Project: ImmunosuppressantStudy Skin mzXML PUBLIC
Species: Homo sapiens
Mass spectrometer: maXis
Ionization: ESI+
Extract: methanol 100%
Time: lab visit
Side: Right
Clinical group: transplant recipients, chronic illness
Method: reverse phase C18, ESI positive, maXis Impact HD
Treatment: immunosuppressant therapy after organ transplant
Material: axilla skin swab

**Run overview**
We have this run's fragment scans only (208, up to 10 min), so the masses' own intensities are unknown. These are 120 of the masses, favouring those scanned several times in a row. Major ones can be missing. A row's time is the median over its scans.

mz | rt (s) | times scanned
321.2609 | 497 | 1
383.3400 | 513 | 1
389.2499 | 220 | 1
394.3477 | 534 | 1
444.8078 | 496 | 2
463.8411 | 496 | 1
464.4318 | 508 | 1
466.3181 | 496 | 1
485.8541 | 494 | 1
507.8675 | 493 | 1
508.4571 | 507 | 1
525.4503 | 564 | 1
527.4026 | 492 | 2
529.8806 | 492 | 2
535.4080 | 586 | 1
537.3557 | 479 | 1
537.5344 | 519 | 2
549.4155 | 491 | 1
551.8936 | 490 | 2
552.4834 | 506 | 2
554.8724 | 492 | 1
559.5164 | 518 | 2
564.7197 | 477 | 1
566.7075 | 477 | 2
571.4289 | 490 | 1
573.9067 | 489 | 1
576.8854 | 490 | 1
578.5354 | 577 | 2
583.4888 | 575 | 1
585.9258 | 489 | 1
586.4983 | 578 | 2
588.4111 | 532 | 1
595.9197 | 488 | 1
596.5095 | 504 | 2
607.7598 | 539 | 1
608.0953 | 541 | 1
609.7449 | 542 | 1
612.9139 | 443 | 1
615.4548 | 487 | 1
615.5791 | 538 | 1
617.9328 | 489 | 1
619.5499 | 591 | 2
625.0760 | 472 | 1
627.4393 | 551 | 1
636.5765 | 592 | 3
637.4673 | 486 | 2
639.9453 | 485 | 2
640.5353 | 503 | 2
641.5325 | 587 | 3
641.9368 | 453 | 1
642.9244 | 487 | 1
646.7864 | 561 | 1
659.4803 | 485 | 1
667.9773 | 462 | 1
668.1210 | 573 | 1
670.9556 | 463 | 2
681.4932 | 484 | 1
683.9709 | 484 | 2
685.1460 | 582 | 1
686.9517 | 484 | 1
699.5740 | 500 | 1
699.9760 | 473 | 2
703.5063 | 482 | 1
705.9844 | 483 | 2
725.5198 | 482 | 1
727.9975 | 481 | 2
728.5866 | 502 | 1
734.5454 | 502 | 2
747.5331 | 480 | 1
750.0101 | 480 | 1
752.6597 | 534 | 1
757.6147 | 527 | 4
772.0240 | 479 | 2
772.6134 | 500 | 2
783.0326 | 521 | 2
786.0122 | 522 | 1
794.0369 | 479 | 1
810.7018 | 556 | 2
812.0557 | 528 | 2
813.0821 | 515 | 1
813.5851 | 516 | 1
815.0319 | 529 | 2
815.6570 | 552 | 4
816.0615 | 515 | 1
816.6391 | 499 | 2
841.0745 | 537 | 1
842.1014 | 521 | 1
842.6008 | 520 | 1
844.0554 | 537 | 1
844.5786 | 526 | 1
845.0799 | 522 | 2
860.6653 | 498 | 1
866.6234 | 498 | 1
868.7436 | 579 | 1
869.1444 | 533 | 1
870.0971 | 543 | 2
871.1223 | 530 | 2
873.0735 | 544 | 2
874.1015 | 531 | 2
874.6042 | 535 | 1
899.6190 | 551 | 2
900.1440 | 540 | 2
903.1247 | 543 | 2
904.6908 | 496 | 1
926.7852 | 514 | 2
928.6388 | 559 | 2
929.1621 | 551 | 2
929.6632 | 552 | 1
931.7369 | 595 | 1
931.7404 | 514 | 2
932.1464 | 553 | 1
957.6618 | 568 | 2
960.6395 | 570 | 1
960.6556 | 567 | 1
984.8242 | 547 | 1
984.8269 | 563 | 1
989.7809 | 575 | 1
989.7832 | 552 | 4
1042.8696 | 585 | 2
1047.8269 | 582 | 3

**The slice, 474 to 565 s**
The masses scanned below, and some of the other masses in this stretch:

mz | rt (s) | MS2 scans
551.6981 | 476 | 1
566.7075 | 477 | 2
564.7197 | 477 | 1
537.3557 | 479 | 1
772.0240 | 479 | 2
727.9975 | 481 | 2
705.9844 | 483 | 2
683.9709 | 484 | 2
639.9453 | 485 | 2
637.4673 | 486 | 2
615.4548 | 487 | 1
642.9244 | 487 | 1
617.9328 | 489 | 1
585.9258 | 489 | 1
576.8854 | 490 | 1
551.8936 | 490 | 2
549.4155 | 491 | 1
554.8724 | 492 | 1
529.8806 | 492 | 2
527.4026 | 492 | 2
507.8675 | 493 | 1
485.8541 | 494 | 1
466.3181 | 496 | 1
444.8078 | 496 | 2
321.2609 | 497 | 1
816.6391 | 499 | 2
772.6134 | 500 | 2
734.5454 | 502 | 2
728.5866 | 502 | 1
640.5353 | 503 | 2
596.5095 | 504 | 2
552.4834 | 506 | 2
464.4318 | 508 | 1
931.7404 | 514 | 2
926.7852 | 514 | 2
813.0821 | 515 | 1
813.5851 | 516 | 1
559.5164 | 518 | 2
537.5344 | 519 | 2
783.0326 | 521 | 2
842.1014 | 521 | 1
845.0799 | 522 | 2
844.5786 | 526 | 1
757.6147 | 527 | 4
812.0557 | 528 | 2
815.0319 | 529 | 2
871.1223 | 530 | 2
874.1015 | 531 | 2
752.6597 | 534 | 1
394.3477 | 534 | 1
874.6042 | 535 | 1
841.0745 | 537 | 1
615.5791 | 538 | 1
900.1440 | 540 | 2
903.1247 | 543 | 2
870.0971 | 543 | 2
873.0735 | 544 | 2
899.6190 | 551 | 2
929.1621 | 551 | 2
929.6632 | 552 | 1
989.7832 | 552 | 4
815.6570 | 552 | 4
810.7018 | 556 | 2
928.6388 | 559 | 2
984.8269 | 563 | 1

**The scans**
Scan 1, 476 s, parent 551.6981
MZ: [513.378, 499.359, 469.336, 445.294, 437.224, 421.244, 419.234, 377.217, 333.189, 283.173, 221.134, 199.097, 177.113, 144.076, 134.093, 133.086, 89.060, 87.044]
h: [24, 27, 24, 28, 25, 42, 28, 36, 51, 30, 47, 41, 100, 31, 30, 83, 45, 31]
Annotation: Low-mass fragments fit 144.076 C5H10N3O2+, 89.060 C4H9O2+, 87.044 C4H7O2+. Formula: undetermined. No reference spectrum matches.

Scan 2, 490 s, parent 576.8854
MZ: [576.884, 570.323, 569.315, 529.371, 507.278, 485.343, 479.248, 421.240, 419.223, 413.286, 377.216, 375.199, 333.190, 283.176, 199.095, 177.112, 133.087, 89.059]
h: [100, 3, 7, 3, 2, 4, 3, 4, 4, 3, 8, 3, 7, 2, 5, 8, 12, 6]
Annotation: Low-mass fragments fit 133.087 C6H13O3+, 89.059 C4H9O2+. Formula: undetermined. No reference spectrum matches.

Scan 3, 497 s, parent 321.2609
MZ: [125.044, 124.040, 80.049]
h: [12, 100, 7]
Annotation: Low-mass fragments fit 80.049 C5H6N+. Formula: undetermined. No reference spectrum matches.

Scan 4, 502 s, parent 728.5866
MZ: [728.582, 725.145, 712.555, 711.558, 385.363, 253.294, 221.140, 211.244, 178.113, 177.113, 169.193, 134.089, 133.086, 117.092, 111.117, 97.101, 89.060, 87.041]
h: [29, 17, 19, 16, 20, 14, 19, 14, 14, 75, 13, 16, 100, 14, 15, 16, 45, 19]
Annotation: Tentatively CCCCCCCCCCCCCCCCCCOCCOCCOCCOCCOCCOCCOCCOCCOCCOCCO or a related isomer (C38H78O11, [M+NH4]+). Class: Organooxygen compounds.
Possible structures for C38H78O11 [M+NH4]+ (probability): CCCCCCCCCCCCCCCCCCOCCOCCOCCOCCOCCOCCOCCOCCOCCOCCO (0.38) | none of these (0.62)
Assigned peaks: 728.582: C38H82NO11+ precursor | 712.555: C37H78NO11+ (loss of CH4) | 711.558: C38H79O11+ (loss of NH3) | 117.092: C6H13O2+ | 111.117: C8H15+ | 97.101: C7H13+

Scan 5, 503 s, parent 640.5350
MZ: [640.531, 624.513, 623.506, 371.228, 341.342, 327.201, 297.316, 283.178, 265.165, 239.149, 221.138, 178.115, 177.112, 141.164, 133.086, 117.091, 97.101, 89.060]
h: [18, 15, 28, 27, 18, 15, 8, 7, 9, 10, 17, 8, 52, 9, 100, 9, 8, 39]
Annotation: Tentatively CCCCCCCCCCCCCCCCCCOCCOCCOCCOCCOCCOCCOCCOCCO or a related isomer (C34H70O9, [M+NH4]+).
Assigned peaks: 640.531: C34H74NO9+ precursor | 623.506: C34H71O9+ (loss of NH3) | 371.228: C16H35O9+ | 341.342: C22H45O2+ | 327.201: C14H31O8+ | 297.316: C20H41O+ | 265.165: C12H25O6+ | 239.149: C10H23O6+ | 141.164: C10H21+ | 117.091: C6H13O2+ | 97.101: C7H13+

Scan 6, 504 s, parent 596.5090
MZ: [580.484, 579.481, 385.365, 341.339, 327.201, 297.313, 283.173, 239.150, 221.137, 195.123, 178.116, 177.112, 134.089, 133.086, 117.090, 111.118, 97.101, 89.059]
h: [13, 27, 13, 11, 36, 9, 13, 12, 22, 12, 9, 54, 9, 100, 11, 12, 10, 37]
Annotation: Tentatively CCCCCCCCCCCCCCCCCCOCCOCCOCCOCCOCCOCCOCCO or a related isomer (C32H66O8, [M+NH4]+). Class: Organooxygen compounds.
Assigned peaks: 579.481: C32H67O8+ (loss of NH3) | 327.201: C14H31O8+ | 239.150: C10H23O6+ | 195.123: C8H19O5+ | 117.090: C6H13O2+ | 111.118: C8H15+ | 97.101: C7H13+

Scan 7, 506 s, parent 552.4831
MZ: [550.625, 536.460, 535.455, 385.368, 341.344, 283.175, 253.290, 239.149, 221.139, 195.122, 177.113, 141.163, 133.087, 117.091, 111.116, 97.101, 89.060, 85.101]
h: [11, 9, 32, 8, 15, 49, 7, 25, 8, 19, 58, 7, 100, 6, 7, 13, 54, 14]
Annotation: Tentatively CCCCCCCCCCCCCCCCCCOCCOCCOCCOCCOCCOCCO or a related isomer (C30H62O7, [M+NH4]+). Class: Organooxygen compounds.
Possible structures for C30H62O7 [M+NH4]+ (probability): CCCCCCCCCCCCCCCCCCOCCOCCOCCOCCOCCOCCO (0.38) | none of these (0.62)
Assigned peaks: 535.455: C30H63O7+ (loss of NH3) | 283.175: C12H27O7+ | 253.290: C18H37+ | 239.149: C10H23O6+ | 195.122: C8H19O5+ | 141.163: C10H21+ | 117.091: C6H13O2+ | 111.116: C8H15+ | 97.101: C7H13+ | 85.101: C6H13+

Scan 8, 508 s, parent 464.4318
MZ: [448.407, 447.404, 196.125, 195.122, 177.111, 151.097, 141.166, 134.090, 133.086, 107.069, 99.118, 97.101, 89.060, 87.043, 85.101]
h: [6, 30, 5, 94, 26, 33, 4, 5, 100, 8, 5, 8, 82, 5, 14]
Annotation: Tentatively 2-[2-[2-(2-octadecoxyethoxy)ethoxy]ethoxy]ethanol, CCCCCCCCCCCCCCCCCCOCCOCCOCCOCCO or a related isomer (C26H54O5, [M+NH4]+). Class: Organooxygen compounds.
Assigned peaks: 447.404: C26H55O5+ (loss of NH3) | 195.122: C8H19O5+ | 151.097: C6H15O4+ | 99.118: C7H15+ | 97.101: C7H13+ | 85.101: C6H13+

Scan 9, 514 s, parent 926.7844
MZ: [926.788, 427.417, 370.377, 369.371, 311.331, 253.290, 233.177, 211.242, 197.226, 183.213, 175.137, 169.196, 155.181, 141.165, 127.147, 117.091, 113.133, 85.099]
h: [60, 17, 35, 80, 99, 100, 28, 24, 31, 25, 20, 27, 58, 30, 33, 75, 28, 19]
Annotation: Tentative composition C51H108NO12+.
Assigned peaks: 926.788: C51H108NO12+ precursor | 369.371: C24H49O2+ | 311.331: C21H43O+ | 253.290: C18H37+ | 233.177: C15H23NO+• | 211.242: C15H31+ | 197.226: C14H29+ | 175.137: C12H17N+• | 127.147: C9H19+ | 117.091: C6H13O2+ | 113.133: C8H17+

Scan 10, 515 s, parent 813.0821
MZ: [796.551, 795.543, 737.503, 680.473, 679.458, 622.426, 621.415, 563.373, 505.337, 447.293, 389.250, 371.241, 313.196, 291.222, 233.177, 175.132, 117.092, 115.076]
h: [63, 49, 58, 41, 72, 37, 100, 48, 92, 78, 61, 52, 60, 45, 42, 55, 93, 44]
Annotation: Low-mass fragments fit 117.092 C6H13O2+, 115.076 C6H11O2+. Formula: undetermined. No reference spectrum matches.

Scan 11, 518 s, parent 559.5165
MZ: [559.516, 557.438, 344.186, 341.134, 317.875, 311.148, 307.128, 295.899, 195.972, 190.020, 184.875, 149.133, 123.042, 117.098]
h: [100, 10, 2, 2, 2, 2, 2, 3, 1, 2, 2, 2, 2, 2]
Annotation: The ion is C34H68N2NaO2+. Another ion of the same compound would help confirm this.

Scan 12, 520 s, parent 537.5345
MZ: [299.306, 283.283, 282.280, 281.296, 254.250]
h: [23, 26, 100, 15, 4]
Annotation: Tentative composition C34H69N2O2+. This scan alone may not settle the call.
Possible structures for C34H68N2O2 [M+H]+ (probability): N-[2-(hexadecanoylamino)ethyl]hexadecanamide, CCCCCCCCCCCCCCCC(=O)NCCNC(=O)CCCCCCCCCCCCCCC (0.25) | 2-hexyl-N-[2-(2-hexyldecanoylamino)ethyl]decanamide, CCCCCCCCC(CCCCCC)C(=O)NCCNC(=O)C(CCCCCC)CCCCCCCC (0.03) | none of these (0.72)
Assigned peaks: 299.306: C18H39N2O+ | 282.280: C18H36NO+ | 281.296: C18H37N2+

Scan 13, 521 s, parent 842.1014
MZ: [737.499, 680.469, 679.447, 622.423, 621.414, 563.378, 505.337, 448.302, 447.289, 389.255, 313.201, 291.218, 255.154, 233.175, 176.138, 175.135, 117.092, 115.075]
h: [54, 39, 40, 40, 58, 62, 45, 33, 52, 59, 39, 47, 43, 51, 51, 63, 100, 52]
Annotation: Low-mass fragments fit 117.092 C6H13O2+. Formula: undetermined. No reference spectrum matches.

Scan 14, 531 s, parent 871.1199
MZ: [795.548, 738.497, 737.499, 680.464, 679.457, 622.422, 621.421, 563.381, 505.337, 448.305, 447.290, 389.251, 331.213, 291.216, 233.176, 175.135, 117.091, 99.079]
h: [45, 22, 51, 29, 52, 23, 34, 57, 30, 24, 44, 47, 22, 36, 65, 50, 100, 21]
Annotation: Formula: undetermined. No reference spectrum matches.

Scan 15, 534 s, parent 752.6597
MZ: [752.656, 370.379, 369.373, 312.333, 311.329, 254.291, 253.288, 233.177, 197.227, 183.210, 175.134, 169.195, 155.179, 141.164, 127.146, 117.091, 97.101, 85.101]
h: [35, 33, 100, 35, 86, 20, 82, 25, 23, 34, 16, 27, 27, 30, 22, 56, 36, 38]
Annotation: Tentative composition C42H90NO9+. Class: Organooxygen compounds.
Assigned peaks: 752.656: C42H90NO9+ precursor | 369.373: C24H49O2+ | 311.329: C21H43O+ | 253.288: C18H37+ | 233.177: C15H23NO+• | 197.227: C14H29+ | 183.210: C13H27+ | 175.134: C9H19O3+ | 169.195: C12H25+ | 155.179: C11H23+ | 141.164: C10H21+ | 117.091: C6H13O2+ | 97.101: C7H13+ | 85.101: C6H13+

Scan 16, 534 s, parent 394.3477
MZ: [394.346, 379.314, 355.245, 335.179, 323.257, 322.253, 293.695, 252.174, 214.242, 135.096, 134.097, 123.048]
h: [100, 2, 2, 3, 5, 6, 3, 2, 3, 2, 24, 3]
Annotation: Tentatively DODPA, CC(C)(C)CC(C)(C)c1ccc(Nc2ccc(C(C)(C)CC(C)(C)C)cc2)cc1 or a related isomer (C28H43N, [M+H]+). This scan alone may not settle the call.
Possible structures for C28H43N [M+H]+ (probability): DODPA, CC(C)(C)CC(C)(C)c1ccc(Nc2ccc(C(C)(C)CC(C)(C)C)cc2)cc1 (0.36) | CCC(C)CC(C)(C)c1ccc(Nc2ccc(C(C)(C)CC(C)(C)C)cc2)cc1 (0.04) | none of these (0.60)
Assigned peaks: 394.346: C28H44N+ precursor | 322.253: C23H32N+ (loss of C5H12) | 252.174: C18H22N+ | 134.097: C9H12N+

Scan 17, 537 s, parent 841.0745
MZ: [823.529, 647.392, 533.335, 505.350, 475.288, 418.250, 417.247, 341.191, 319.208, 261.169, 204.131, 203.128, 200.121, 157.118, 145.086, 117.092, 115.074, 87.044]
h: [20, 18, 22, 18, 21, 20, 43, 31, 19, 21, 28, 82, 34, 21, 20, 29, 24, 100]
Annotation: Low-mass fragments fit 117.092 C6H13O2+, 87.044 C4H7O2+. Formula: undetermined. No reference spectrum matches.

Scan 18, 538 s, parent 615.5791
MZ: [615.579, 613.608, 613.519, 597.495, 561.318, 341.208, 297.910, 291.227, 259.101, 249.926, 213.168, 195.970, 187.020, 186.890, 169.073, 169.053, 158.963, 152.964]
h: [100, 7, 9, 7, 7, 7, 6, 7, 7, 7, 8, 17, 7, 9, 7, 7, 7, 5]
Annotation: The ion is C38H76N2NaO2+. Another ion of the same compound would help confirm this.

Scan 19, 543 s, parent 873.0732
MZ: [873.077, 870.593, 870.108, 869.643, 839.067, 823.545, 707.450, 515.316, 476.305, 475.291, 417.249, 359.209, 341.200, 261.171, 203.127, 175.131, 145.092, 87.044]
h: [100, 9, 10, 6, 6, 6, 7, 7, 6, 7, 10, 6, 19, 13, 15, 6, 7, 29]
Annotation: Low-mass fragments fit 87.044 C4H7O2+. Formula: undetermined. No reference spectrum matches.

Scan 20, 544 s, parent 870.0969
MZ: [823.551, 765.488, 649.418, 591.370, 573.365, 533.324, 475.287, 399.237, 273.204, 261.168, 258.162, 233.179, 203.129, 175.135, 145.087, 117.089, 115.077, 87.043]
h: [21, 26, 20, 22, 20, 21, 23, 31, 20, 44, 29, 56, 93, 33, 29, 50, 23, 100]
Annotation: Low-mass fragments fit 145.087 C7H13O3+, 87.043 C4H7O2+. Formula: undetermined. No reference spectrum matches.

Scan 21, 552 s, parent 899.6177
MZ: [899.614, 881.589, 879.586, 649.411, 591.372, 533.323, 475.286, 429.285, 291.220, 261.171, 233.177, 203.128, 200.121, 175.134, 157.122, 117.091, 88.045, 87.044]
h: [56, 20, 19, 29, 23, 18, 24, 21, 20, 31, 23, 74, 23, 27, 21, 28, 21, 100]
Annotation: Low-mass fragments fit 117.091 C6H13O2+, 87.044 C4H7O2+. Formula: undetermined. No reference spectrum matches.

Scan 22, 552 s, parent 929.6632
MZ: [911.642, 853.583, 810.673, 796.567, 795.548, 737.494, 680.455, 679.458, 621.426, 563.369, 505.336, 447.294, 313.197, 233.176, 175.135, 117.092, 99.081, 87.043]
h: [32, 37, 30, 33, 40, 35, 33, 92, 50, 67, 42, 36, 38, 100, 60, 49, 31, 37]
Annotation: Low-mass fragments fit 117.092 C6H13O2+, 99.081 C6H11O+. Formula: undetermined. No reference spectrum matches.

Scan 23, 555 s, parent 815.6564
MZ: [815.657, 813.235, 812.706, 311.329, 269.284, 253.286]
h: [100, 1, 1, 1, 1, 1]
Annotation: Tentative composition C45H92NaO10+. Another ion of the same compound would help confirm this.

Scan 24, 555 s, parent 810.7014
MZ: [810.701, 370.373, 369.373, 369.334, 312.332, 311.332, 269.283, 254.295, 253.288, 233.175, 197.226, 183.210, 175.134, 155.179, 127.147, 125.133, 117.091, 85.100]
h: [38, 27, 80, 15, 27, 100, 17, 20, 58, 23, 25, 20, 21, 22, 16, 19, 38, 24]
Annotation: Likely formula C45H92O10 ([M+NH4]+, ion C45H96NO10+). Class: Organooxygen compounds.
Possible structures for C45H92O10 [M+NH4]+ (probability): CCCCCCCCCCCCCCCCCCOCC(C)OCC(C)OCC(C)OCC(C)OCC(C)OCC(C)OCC(C)OCC(C)OCC(C)O (in silico) (0.13) | CCCCCCCCCCCCCCCCCCOC(C)COC(C)COC(C)COC(C)COC(C)COC(C)COC(C)COC(C)COC(C)CO (0.10) | none of these (0.77)
Assigned peaks: 810.701: C45H96NO10+ precursor | 369.373: C24H49O2+ | 369.334: C23H45O3+ | 311.332: C21H43O+ | 269.283: C18H37O+ | 253.288: C18H37+ | 233.175: C12H25O4+ | 197.226: C14H29+ | 183.210: C13H27+ | 155.179: C11H23+ | 127.147: C9H19+ | 125.133: C9H17+ | 117.091: C6H13O2+

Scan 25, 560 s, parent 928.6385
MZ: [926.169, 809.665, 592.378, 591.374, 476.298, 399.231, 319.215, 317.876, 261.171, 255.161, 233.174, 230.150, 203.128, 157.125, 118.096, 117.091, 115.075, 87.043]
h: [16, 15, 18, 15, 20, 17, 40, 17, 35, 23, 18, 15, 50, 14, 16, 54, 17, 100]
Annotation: Low-mass fragments fit 87.043 C4H7O2+. Formula: undetermined. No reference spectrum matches.

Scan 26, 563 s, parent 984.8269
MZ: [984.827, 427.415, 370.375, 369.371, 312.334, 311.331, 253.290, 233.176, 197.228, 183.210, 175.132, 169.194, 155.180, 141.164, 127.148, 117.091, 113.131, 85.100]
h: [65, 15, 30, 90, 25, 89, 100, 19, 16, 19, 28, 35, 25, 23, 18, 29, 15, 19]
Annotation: Tentative composition C54H114NO13+.
Possible structures for C54H110O13 [M+NH4]+ (probability): CCCCCCCCCCCCCCCCCCOCC(C)OCC(C)OCC(C)OCC(C)OCC(C)OCC(C)OCC(C)OCC(C)OCC(C)OCC(C)OCC(C)OCC(C)O (in silico) (0.11) | none of these (0.89)
Assigned peaks: 984.827: C54H114NO13+ precursor | 427.415: C27H55O3+ | 369.371: C24H49O2+ | 311.331: C21H43O+ | 253.290: C18H37+ | 233.176: C12H25O4+ | 197.228: C14H29+ | 175.132: C9H19O3+ | 169.194: C12H25+ | 155.180: C11H23+ | 141.164: C10H21+ | 127.148: C9H19+ | 117.091: C6H13O2+ | 85.100: C6H13+

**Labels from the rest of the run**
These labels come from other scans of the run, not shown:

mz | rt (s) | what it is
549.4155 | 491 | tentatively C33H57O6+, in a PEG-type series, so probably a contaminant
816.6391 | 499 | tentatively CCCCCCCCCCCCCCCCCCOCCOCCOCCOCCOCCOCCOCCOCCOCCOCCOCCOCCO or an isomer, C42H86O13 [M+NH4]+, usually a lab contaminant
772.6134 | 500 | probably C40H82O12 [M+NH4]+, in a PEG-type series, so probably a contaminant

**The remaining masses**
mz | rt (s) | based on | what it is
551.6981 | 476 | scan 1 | unknown
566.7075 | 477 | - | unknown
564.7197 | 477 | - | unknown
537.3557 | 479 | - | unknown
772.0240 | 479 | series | likely an ethoxylated polymer, one of a series 44.026 Da apart in neutral mass
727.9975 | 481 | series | likely an ethoxylated polymer, one of a series 44.026 Da apart in neutral mass
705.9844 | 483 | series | likely an ethoxylated polymer, one of a series 44.026 Da apart in neutral mass
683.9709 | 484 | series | likely an ethoxylated polymer, one of a series 44.026 Da apart in neutral mass
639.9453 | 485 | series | likely an ethoxylated polymer, one of a series 44.026 Da apart in neutral mass
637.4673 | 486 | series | likely an ethoxylated polymer, one of a series 44.026 Da apart in neutral mass
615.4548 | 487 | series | likely an ethoxylated polymer, one of a series 44.026 Da apart in neutral mass
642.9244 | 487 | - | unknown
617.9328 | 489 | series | likely an ethoxylated polymer, one of a series 44.026 Da apart in neutral mass
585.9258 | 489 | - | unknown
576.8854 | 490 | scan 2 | unknown
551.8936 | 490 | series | likely an ethoxylated polymer, one of a series 44.026 Da apart in neutral mass
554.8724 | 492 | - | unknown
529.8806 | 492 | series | likely an ethoxylated polymer, one of a series 44.026 Da apart in neutral mass
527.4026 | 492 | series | likely an ethoxylated polymer, one of a series 44.026 Da apart in neutral mass
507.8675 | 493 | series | likely an ethoxylated polymer, one of a series 44.026 Da apart in neutral mass
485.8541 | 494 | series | likely an ethoxylated polymer, one of a series 44.026 Da apart in neutral mass
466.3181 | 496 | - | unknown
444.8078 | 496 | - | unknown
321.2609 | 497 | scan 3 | unknown
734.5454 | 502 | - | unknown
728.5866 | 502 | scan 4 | tentatively CCCCCCCCCCCCCCCCCCOCCOCCOCCOCCOCCOCCOCCOCCOCCOCCO or an isomer, C38H78O11 [M+NH4]+, usually a lab contaminant
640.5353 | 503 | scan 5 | tentatively CCCCCCCCCCCCCCCCCCOCCOCCOCCOCCOCCOCCOCCOCCO or an isomer, C34H70O9 [M+NH4]+, usually a lab contaminant
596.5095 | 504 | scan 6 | tentatively CCCCCCCCCCCCCCCCCCOCCOCCOCCOCCOCCOCCOCCO or an isomer, C32H66O8 [M+NH4]+, usually a lab contaminant
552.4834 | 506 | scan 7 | tentatively CCCCCCCCCCCCCCCCCCOCCOCCOCCOCCOCCOCCO or an isomer, C30H62O7 [M+NH4]+, usually a lab contaminant
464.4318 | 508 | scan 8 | tentatively 2-[2-[2-(2-octadecoxyethoxy)ethoxy]ethoxy]ethanol or an isomer, C26H54O5 [M+NH4]+, usually a lab contaminant
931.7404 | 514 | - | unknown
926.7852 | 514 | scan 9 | tentatively C51H108NO12+
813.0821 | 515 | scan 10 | unknown
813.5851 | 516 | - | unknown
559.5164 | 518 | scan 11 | probably C34H68N2NaO2+
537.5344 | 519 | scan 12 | tentatively C34H69N2O2+
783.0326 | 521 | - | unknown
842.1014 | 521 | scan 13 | unknown
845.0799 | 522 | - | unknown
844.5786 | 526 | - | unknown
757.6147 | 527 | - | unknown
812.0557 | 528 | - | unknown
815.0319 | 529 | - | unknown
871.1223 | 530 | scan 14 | unknown
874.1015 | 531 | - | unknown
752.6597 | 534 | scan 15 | tentatively C42H90NO9+
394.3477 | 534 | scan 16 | tentatively DODPA or an isomer, C28H43N [M+H]+, usually a lab contaminant
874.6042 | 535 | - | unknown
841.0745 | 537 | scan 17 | unknown
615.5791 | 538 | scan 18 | probably C38H76N2NaO2+
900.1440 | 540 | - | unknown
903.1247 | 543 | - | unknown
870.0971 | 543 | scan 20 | unknown
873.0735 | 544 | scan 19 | unknown
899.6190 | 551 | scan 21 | unknown
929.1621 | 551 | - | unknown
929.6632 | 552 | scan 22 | unknown
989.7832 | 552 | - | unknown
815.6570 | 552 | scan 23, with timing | probably [M+Na]+ of the molecule that gives 810.7018 (C45H92O10)
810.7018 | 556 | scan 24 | probably C45H92O10 [M+NH4]+
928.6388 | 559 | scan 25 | unknown
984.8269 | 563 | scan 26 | tentatively C54H114NO13+

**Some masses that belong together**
- At 556 s, 2 masses probably come from one molecule, C45H92O10: 810.7018 [M+NH4]+ and 815.6570 [M+Na]+.